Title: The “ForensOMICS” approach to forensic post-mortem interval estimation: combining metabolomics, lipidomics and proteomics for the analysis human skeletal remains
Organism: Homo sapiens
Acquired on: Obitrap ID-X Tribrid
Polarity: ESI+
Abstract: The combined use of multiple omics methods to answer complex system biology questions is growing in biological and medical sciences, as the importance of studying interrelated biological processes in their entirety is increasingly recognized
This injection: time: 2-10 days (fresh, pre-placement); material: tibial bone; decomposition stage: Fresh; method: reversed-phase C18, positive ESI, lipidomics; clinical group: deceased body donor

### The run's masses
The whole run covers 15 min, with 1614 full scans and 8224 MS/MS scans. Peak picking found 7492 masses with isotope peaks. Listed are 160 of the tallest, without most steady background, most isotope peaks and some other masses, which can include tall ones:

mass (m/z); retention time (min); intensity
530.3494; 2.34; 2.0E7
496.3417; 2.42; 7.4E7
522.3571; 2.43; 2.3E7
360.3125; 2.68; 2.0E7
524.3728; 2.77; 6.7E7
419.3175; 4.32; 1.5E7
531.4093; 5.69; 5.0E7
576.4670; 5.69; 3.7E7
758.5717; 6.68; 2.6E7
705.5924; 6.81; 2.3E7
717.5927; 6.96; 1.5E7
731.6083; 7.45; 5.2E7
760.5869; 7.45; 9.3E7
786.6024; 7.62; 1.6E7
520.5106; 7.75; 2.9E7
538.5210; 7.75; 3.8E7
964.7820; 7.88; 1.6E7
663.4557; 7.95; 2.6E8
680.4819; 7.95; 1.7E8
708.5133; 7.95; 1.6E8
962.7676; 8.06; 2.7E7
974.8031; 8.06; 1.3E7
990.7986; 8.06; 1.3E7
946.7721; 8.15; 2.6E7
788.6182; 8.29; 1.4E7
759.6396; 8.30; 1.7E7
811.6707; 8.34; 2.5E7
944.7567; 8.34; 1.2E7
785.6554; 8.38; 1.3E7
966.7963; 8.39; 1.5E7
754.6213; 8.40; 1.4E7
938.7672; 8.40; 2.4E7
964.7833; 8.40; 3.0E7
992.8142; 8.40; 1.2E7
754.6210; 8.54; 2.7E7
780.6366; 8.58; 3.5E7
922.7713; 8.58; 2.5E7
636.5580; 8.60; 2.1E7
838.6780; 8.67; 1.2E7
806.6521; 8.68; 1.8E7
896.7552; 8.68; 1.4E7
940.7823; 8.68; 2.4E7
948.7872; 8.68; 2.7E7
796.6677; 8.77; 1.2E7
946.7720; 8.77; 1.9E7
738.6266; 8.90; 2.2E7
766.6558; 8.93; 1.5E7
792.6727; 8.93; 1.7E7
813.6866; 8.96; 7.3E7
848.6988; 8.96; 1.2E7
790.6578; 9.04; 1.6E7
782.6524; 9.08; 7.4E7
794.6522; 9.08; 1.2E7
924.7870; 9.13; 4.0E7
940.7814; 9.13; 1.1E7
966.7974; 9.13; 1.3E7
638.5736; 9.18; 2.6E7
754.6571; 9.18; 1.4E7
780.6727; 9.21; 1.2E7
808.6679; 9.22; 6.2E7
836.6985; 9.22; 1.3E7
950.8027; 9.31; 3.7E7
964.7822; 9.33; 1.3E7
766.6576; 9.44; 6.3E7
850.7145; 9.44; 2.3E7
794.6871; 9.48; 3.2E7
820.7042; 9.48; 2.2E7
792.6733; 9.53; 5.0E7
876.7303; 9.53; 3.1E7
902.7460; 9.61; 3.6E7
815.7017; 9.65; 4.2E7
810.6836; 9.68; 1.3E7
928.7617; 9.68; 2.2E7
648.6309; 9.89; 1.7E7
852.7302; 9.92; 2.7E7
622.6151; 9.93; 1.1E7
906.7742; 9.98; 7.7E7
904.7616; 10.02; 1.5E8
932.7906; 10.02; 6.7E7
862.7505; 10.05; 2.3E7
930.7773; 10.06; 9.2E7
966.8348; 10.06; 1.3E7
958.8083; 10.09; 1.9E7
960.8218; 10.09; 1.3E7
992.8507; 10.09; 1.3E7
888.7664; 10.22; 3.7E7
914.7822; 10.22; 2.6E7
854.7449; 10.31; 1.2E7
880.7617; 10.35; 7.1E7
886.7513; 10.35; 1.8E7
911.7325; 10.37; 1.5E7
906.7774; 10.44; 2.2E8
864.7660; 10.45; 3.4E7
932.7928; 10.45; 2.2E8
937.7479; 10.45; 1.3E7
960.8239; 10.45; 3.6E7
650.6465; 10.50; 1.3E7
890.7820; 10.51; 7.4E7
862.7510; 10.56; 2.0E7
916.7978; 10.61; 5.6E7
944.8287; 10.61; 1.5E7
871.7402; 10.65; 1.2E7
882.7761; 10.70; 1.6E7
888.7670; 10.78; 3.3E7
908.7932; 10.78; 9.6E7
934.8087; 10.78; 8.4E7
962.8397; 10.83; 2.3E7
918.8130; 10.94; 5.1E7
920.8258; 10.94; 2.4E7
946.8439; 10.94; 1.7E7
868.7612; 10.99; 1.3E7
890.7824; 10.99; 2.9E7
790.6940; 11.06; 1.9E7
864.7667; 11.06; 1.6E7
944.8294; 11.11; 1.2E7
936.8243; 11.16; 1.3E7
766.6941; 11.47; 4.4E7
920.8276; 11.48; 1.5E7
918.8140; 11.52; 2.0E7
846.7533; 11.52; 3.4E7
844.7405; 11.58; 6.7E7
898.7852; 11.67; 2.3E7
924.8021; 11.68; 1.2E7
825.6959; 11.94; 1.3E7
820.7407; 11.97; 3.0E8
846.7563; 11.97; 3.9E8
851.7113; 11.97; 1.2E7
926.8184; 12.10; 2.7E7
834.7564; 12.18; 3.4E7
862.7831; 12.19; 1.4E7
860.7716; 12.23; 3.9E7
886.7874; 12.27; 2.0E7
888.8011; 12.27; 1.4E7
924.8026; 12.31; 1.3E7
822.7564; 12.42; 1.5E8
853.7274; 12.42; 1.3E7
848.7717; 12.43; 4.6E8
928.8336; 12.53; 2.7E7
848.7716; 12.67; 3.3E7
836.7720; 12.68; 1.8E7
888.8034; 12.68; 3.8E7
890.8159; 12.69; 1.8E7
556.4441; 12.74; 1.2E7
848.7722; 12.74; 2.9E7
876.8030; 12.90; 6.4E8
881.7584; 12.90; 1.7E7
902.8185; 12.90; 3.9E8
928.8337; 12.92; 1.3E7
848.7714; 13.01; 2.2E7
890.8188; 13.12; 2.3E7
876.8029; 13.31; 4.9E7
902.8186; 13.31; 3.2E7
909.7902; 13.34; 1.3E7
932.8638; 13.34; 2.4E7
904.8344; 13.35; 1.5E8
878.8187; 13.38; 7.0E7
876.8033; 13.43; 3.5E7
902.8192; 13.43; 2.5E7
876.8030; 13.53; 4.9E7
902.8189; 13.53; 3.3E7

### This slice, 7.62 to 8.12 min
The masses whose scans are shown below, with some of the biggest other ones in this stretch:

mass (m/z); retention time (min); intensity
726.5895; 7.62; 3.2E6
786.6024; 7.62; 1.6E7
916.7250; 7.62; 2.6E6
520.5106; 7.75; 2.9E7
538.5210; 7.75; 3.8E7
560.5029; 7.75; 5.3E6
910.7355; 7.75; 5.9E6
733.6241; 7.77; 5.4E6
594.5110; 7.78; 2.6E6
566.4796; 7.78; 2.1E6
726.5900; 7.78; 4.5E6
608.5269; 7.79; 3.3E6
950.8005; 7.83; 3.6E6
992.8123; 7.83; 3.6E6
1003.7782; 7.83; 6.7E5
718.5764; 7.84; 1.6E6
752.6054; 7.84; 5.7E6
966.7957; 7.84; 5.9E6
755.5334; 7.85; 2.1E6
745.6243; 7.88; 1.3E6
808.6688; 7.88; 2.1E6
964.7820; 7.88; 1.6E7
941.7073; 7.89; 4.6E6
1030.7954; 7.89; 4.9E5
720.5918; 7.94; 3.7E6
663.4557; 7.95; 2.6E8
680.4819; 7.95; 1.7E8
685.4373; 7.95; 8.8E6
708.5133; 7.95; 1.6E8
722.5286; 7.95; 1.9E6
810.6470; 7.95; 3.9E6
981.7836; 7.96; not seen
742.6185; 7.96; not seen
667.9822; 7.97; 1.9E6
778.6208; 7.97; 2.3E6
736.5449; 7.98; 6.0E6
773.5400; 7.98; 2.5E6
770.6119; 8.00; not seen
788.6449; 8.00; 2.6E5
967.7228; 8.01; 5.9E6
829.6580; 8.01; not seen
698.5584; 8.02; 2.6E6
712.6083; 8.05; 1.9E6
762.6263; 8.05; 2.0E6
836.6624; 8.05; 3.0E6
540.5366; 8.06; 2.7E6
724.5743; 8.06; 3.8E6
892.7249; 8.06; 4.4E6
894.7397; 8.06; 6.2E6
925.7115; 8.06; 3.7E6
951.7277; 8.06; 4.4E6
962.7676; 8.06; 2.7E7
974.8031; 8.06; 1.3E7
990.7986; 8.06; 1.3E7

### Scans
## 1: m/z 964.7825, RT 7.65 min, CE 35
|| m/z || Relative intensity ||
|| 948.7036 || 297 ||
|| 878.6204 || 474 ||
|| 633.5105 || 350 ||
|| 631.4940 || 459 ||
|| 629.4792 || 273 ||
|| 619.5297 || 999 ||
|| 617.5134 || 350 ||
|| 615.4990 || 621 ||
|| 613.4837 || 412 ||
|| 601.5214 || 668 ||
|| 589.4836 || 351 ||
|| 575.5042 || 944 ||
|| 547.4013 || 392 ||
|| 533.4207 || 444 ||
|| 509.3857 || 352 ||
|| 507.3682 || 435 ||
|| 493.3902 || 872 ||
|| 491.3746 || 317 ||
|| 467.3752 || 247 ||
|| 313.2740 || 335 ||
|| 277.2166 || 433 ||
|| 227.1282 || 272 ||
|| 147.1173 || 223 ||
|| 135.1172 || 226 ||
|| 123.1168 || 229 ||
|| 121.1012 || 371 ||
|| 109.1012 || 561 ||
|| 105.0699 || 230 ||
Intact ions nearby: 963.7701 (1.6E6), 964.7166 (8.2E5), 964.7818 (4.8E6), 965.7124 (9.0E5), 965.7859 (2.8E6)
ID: Tentative composition C57H106NO10+. Another ion of the same compound would help confirm this.
Peaks: 633.5105 = C39H69O6+ | 631.4940 = C39H67O6+ | 619.5297 = C39H71O5+ | 617.5134 = C39H69O5+ | 615.4990 = C39H67O5+ | 601.5214 = C39H69O4+ | 589.4836 = C37H65O5+ | 575.5042 = C37H67O4+ | 547.4013 = C33H55O6+ | 533.4207 = C33H57O5+ | 509.3857 = C30H53O6+ | 507.3682 = C30H51O6+ | 493.3902 = C30H53O5+ | 491.3746 = C30H51O5+ | 467.3752 = C28H51O5+ | 313.2740 = C19H37O3+ | 277.2166 = C18H29O2+ | 227.1282 = C12H19O4+ | 147.1173 = C11H15+ | 135.1172 = C10H15+ | 123.1168 = C9H15+ | 121.1012 = C9H13+ | 109.1012 = C8H13+ | 105.0699 = C8H9+

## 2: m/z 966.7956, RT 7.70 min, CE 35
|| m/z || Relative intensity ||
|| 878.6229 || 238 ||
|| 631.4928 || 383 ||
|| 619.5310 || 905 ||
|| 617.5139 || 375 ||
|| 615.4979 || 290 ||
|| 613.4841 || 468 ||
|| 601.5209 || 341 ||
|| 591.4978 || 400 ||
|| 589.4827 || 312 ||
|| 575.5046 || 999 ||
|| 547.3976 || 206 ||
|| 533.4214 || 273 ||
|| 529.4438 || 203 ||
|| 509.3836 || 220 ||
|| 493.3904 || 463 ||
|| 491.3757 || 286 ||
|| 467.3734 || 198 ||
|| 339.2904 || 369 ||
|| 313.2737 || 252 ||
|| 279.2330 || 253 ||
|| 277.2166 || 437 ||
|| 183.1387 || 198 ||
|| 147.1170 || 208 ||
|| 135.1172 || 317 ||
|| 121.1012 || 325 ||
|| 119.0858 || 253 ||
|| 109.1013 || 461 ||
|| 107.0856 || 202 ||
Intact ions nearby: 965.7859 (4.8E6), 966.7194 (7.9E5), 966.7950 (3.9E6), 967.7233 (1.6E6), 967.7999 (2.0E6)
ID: Fragments with one fitting formula: 147.1170 C11H15+, 135.1172 C10H15+, 121.1012 C9H13+, 119.0858 C9H11+, 109.1013 C8H13+, 107.0856 C8H11+.

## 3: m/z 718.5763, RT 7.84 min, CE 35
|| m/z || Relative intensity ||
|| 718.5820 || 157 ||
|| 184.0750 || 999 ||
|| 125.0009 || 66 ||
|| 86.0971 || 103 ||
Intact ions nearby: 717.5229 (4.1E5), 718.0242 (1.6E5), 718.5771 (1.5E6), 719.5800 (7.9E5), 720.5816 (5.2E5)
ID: Likely formula C40H80NO7P ([M+H]+, ion C40H81NO7P+). Likely class: Glycerophospholipids.
Peaks: 718.5820 = C40H81NO7P+ (precursor) | 184.0750 = C12H10NO+ | 86.0971 = C5H12N+

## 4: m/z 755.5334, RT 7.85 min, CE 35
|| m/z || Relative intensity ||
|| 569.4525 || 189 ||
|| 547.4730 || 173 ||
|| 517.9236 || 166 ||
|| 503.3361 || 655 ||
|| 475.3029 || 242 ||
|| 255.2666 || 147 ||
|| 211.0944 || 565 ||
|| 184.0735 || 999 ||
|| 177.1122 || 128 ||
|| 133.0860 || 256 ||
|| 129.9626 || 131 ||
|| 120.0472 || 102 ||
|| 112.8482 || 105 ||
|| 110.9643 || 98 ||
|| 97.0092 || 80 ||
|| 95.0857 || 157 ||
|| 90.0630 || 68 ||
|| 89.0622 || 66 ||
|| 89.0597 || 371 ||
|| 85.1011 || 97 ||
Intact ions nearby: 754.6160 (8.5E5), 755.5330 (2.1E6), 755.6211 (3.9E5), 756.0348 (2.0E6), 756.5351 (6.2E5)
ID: Fragments with one fitting formula: 95.0857 C7H11+, 89.0597 C4H9O2+, 85.1011 C6H13+. Commonly read as 89.0597 (polyethylene glycol unit), though other structures fit. The spectrum may be mixed.

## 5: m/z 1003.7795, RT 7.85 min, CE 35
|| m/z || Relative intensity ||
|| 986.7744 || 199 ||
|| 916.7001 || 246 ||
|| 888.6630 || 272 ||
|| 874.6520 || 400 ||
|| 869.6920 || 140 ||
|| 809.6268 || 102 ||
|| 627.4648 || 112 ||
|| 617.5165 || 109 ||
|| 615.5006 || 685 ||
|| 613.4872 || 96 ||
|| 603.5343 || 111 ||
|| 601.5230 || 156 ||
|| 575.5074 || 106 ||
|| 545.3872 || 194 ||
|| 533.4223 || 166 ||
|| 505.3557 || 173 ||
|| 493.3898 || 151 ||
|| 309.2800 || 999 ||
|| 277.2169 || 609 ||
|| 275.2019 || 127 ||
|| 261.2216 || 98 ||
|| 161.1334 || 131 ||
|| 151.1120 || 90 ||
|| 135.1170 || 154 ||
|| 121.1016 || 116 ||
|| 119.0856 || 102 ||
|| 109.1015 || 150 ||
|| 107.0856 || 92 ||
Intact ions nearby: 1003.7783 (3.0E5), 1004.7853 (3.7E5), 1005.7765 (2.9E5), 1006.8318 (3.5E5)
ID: Fragments with one fitting formula: 151.1120 C10H15O+, 135.1170 C10H15+, 121.1016 C9H13+, 119.0856 C9H11+, 109.1015 C8H13+, 107.0856 C8H11+.

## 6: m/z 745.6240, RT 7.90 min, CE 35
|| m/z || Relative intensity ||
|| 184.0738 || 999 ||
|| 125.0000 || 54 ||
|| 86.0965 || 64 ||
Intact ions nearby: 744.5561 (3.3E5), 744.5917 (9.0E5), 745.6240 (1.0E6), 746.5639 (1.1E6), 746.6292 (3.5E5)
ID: [M+H]+ of SM 37:1;O2, C42H85N2O6P (rule-based lipid annotation).
Peaks: 184.0738 = C5H15NO4P+ | 125.0000 = C2H6O4P+ | 86.0965 = C5H12N+

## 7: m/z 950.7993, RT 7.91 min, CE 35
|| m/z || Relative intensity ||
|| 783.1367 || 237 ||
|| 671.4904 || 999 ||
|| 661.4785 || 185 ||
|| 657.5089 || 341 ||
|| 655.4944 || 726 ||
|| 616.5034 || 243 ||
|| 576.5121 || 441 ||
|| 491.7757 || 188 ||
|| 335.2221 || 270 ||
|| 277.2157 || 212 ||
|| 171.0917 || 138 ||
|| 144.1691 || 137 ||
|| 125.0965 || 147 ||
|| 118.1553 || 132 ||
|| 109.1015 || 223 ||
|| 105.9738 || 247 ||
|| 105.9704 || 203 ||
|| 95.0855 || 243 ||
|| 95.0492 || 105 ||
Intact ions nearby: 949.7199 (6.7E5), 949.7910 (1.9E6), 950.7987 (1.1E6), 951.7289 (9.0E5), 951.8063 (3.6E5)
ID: Fragments with one fitting formula: 171.0917 C11H11N2+, 125.0965 C8H13O+, 109.1015 C8H13+, 95.0855 C7H11+, 95.0492 C6H7O+.

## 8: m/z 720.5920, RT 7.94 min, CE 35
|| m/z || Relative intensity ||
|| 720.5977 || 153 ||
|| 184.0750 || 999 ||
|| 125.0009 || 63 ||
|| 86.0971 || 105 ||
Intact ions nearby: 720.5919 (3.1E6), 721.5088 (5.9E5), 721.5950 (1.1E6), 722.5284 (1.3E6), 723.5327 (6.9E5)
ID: Ion formula C40H83NO7P+; adduct and structure open. Likely class: Glycerophospholipids.
Peaks: 720.5977 = C40H83NO7P+ (precursor) | 184.0750 = C12H10NO+ | 125.0009 = C2H6O4P+ | 86.0971 = C5H12N+

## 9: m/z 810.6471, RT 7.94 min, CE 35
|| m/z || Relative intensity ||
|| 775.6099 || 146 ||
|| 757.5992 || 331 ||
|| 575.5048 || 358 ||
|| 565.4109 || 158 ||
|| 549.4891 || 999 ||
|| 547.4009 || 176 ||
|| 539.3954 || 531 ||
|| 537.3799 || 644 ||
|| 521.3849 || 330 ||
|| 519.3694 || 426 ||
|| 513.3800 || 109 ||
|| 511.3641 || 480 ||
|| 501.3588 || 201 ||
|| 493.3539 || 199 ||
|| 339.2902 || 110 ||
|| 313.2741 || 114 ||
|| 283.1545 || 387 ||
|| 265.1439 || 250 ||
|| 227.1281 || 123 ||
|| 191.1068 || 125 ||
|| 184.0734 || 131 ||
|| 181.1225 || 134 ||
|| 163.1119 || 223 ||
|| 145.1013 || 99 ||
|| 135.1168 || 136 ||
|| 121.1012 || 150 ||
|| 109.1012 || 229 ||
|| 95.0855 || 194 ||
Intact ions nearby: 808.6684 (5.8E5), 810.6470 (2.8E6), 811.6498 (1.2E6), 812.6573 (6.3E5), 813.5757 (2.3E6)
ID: Tentative composition C47H88NO9+.
Peaks: 775.6099 = C47H83O8+ loss of H2O + NH3 | 757.5992 = C47H81O7+ loss of 2 H2O + NH3 | 575.5048 = C37H67O4+ | 565.4109 = C33H57O7+ | 549.4891 = C35H65O4+ | 539.3954 = C31H55O7+ | 537.3799 = C31H53O7+ | 521.3849 = C31H53O6+ | 513.3800 = C29H53O7+ | 511.3641 = C29H51O7+ | 493.3539 = C29H49O6+ | 339.2902 = C21H39O3+ | 313.2741 = C19H37O3+ | 283.1545 = C15H23O5+ | 265.1439 = C15H21O4+ | 227.1281 = C12H19O4+ | 191.1068 = C12H15O2+ | 181.1225 = C11H17O2+ | 163.1119 = C11H15O+ | 145.1013 = C11H13+ | 135.1168 = C10H15+ | 121.1012 = C9H13+ | 109.1012 = C8H13+ | 95.0855 = C7H11+

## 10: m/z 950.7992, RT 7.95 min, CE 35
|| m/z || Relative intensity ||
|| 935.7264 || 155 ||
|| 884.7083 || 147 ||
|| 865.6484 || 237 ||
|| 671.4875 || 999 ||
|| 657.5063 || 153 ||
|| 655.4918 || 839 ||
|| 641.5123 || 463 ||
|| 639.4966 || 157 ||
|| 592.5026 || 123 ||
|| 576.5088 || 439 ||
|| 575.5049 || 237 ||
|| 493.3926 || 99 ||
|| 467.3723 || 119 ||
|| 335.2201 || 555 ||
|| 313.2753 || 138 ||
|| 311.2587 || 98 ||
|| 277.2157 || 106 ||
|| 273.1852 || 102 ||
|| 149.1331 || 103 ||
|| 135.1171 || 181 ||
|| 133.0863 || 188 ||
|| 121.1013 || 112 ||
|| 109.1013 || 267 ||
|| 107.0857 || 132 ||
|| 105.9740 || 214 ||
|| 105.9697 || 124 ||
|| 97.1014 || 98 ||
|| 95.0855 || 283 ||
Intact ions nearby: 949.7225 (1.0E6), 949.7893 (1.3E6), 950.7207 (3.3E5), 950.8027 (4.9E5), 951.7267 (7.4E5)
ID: Fragments with one fitting formula: 149.1331 C11H17+, 135.1171 C10H15+, 121.1013 C9H13+, 109.1013 C8H13+, 107.0857 C8H11+, 97.1014 C7H13+, 95.0855 C7H11+.

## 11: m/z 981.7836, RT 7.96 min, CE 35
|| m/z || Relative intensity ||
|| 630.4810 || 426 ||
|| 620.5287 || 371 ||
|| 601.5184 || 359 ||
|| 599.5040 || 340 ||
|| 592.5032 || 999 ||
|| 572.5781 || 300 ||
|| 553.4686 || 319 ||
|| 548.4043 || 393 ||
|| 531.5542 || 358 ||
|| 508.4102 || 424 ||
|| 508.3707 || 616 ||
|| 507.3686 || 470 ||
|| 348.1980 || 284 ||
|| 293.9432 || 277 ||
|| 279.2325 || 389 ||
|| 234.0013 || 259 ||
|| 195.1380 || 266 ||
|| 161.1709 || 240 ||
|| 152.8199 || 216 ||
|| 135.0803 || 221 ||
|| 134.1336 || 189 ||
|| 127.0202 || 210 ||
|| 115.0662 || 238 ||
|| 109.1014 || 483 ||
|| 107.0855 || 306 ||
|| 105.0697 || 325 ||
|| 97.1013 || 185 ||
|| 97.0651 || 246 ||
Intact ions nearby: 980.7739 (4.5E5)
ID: Fragments with one fitting formula: 135.0803 C9H11O+, 109.1014 C8H13+, 107.0855 C8H11+, 105.0697 C8H9+, 97.1013 C7H13+, 97.0651 C6H9O+.

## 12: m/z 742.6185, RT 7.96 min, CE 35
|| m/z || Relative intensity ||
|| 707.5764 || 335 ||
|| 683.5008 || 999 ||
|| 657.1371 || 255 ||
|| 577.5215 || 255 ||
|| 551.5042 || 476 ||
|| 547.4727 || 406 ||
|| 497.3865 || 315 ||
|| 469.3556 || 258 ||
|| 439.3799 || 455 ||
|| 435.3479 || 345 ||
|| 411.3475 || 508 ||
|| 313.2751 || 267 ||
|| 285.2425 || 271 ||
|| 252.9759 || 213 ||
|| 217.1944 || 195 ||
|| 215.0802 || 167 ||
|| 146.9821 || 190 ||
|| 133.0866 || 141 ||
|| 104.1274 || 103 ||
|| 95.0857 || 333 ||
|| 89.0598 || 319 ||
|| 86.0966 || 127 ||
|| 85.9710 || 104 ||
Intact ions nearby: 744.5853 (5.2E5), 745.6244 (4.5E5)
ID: Tentative composition C43H84NO8+. This scan alone may not settle the call.

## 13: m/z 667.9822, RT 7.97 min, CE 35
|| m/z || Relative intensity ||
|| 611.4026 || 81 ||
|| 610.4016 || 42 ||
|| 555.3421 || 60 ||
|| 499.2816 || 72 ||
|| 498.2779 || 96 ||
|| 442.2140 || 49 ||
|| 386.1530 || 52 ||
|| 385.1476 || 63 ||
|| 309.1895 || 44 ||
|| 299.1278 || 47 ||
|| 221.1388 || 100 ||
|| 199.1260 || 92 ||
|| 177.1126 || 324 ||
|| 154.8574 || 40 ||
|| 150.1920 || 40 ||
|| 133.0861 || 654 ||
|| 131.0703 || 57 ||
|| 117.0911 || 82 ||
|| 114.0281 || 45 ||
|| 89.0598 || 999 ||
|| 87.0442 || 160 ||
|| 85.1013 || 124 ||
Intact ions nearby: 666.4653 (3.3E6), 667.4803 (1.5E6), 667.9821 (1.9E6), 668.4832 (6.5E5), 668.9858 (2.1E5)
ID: Fragments with one fitting formula: 131.0703 C6H11O3+, 117.0911 C6H13O2+, 89.0598 C4H9O2+, 87.0442 C4H7O2+, 85.1013 C6H13+. Commonly read as 89.0598 (polyethylene glycol unit), though other structures fit. The spectrum may be mixed.

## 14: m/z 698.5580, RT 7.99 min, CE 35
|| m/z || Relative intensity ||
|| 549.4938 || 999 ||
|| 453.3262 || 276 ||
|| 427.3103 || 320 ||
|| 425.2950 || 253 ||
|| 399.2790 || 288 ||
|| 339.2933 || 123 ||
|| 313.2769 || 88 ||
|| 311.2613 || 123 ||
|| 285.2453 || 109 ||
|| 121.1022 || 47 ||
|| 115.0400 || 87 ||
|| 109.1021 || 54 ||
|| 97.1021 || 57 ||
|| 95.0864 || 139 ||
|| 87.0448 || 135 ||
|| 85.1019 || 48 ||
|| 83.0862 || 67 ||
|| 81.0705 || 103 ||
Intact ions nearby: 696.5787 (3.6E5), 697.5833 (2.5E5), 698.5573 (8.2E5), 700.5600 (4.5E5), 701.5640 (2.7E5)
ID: Tentative composition C40H76NO8+.

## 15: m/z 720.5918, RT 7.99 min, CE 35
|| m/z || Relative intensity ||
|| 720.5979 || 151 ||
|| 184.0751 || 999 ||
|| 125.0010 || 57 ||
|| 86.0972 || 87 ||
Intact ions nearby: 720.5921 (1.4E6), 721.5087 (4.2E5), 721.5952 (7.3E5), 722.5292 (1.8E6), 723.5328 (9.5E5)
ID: Likely formula C40H82NO7P ([M+H]+, ion C40H83NO7P+). Likely class: Glycerophospholipids.
Peaks: 720.5979 = C40H83NO7P+ (precursor) | 184.0751 = C12H10NO+ | 86.0972 = C5H12N+

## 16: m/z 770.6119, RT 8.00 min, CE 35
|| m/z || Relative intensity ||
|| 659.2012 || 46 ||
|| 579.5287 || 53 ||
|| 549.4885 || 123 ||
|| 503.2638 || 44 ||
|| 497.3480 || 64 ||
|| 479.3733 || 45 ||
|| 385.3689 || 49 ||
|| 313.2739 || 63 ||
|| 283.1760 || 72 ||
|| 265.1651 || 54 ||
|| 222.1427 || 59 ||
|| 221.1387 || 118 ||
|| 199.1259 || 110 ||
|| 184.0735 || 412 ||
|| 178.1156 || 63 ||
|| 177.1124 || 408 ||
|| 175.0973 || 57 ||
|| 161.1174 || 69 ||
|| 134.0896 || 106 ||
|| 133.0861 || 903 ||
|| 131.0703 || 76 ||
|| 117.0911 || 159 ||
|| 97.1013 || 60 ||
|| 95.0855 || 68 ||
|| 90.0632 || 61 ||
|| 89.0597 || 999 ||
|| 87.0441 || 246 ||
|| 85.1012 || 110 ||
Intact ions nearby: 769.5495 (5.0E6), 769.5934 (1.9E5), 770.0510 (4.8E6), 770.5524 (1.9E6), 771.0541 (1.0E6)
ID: Fragments with one fitting formula: 161.1174 C8H17O3+, 131.0703 C6H11O3+, 117.0911 C6H13O2+, 97.1013 C7H13+, 95.0855 C7H11+, 89.0597 C4H9O2+, 87.0441 C4H7O2+, 85.1012 C6H13+. Commonly read as 89.0597 (polyethylene glycol unit), though other structures fit.

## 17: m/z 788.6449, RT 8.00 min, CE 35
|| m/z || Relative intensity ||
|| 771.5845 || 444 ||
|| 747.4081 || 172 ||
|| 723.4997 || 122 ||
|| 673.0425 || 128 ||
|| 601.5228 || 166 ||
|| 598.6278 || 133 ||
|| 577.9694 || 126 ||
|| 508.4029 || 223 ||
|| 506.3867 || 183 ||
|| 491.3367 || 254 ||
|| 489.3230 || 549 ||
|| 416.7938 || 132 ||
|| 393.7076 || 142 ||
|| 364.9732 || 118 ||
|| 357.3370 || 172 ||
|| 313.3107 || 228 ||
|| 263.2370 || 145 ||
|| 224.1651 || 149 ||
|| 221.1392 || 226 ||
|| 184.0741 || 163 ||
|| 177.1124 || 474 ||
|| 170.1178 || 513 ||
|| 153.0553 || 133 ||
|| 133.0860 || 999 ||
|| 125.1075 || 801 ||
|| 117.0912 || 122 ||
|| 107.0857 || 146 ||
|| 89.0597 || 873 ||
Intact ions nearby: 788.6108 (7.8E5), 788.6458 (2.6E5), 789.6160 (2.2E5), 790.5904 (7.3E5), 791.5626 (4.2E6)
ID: Fragments with one fitting formula: 170.1178 C9H16NO2+, 153.0553 C8H9O3+, 125.1075 C7H13N2+, 117.0912 C6H13O2+, 107.0857 C8H11+, 89.0597 C4H9O2+. Commonly read as 89.0597 (polyethylene glycol unit), though other structures fit. The spectrum may be mixed.

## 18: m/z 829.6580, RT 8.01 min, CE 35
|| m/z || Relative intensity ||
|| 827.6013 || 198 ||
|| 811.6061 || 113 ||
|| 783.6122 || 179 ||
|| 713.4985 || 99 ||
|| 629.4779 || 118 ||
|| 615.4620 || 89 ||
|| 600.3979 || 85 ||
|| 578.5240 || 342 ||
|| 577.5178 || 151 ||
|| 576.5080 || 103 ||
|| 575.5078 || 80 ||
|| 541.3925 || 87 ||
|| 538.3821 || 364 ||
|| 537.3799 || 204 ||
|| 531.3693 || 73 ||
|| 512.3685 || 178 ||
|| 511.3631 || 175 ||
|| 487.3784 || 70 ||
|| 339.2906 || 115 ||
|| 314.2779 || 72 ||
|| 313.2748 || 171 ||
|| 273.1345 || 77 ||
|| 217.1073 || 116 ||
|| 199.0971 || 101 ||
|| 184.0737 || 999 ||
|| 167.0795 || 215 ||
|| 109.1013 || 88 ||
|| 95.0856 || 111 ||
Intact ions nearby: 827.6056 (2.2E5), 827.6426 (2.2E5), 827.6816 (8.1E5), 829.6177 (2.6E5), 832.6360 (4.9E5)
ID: Fragments with one fitting formula: 109.1013 C8H13+, 95.0856 C7H11+.

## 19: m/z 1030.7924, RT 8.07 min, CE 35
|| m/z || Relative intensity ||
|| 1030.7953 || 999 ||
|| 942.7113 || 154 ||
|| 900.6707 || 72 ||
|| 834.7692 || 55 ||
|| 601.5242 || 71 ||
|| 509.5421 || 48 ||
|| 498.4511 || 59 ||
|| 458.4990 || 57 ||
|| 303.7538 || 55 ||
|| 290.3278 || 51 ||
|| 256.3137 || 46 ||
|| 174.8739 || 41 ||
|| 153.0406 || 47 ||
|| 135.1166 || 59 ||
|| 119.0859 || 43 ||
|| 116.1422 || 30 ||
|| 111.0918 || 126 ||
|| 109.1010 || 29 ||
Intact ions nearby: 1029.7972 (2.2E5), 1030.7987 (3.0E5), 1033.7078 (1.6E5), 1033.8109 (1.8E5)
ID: Fragments with one fitting formula: 135.1166 C10H15+, 119.0859 C9H11+, 111.0918 C6H11N2+, 109.1010 C8H13+.

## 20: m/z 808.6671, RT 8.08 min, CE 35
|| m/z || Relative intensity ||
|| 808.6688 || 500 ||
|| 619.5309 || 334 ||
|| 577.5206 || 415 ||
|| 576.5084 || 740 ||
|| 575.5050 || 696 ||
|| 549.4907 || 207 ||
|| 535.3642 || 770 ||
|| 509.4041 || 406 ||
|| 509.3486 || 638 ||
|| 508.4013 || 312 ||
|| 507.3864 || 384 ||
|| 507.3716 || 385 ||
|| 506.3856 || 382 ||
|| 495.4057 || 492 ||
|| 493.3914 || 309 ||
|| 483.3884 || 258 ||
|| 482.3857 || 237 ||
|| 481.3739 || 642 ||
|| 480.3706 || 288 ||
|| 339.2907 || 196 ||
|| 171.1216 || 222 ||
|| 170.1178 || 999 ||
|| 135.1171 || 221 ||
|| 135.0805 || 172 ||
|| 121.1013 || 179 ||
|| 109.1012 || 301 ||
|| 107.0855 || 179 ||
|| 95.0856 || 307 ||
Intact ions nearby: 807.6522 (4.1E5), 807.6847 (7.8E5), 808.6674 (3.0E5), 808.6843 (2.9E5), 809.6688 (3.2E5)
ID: Tentative composition C48H90NO8+. This scan alone may not settle the call. The spectrum may be mixed.
Peaks: 808.6688 = C48H90NO8+ (precursor) | 619.5309 = C39H71O5+ | 577.5206 = C37H69O4+ | 575.5050 = C37H67O4+ | 509.4041 = C27H57O8+ | 509.3486 = C29H49O7+ | 508.4013 = C30H54NO5+ | 506.3856 = C30H52NO5+ | 495.4057 = C30H55O5+ | 482.3857 = C28H52NO5+ | 481.3739 = C25H53O8+ | 480.3706 = C28H50NO5+ | 339.2907 = C21H39O3+ | 170.1178 = C9H16NO2+ | 135.1171 = C10H15+ | 135.0805 = C9H11O+ | 121.1013 = C9H13+ | 109.1012 = C8H13+ | 107.0855 = C8H11+ | 95.0856 = C7H11+

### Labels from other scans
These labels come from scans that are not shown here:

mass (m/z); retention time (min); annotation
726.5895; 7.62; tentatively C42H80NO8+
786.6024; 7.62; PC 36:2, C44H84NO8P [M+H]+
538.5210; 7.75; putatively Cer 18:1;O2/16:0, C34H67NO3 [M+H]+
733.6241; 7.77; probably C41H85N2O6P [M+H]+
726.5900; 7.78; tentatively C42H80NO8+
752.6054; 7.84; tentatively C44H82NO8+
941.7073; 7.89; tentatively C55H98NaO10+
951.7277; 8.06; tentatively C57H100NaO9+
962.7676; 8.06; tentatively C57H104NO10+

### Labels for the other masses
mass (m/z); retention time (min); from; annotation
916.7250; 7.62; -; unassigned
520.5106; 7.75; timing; probably [M+H-H2O]+ of the molecule that gives 538.5210 (putatively Cer 18:1;O2/16:0)
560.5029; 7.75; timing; probably [M+Na]+ of the molecule that gives 538.5210 (putatively Cer 18:1;O2/16:0)
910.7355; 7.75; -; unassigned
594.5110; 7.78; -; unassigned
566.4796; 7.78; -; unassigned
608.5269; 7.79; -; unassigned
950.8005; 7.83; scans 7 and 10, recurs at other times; unassigned (perhaps background, or a peak's tail)
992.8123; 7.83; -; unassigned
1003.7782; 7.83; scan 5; unassigned
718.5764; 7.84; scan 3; probably C40H80NO7P [M+H]+
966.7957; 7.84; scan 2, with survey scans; probably an isotope peak of 964.7820
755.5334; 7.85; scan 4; unassigned
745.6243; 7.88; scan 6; SM 37:1;O2, C42H85N2O6P [M+H]+
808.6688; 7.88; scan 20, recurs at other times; tentatively C48H90NO8+ (the spectrum may be mixed) (perhaps background, or a peak's tail)
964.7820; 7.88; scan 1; tentatively C57H106NO10+
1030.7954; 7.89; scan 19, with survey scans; probably an isotope peak of 1029.7952
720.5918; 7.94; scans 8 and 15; probably C40H82NO7P [M+H]+
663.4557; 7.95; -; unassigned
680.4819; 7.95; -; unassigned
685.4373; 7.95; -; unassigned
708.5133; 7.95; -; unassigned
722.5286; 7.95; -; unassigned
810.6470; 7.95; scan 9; tentatively C47H88NO9+
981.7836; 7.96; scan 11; unassigned
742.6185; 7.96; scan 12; tentatively C43H84NO8+ (not in the survey scan, so doubtful)
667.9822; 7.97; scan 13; unassigned
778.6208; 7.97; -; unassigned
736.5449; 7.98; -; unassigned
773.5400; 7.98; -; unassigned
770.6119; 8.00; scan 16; unassigned
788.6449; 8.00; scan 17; unassigned
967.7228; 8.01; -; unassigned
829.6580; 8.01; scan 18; unassigned
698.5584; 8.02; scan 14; tentatively C40H76NO8+
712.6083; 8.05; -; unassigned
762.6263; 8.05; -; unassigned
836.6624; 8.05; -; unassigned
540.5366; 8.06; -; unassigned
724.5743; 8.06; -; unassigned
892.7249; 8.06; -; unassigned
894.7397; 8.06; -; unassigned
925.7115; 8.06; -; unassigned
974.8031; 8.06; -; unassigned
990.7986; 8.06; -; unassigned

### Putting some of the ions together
- At 7.75 min, 3 masses probably come from one molecule, putatively Cer 18:1;O2/16:0 (C34H67NO3): 538.5210 [M+H]+, 560.5029 [M+Na]+ and 520.5106 [M+H-H2O]+.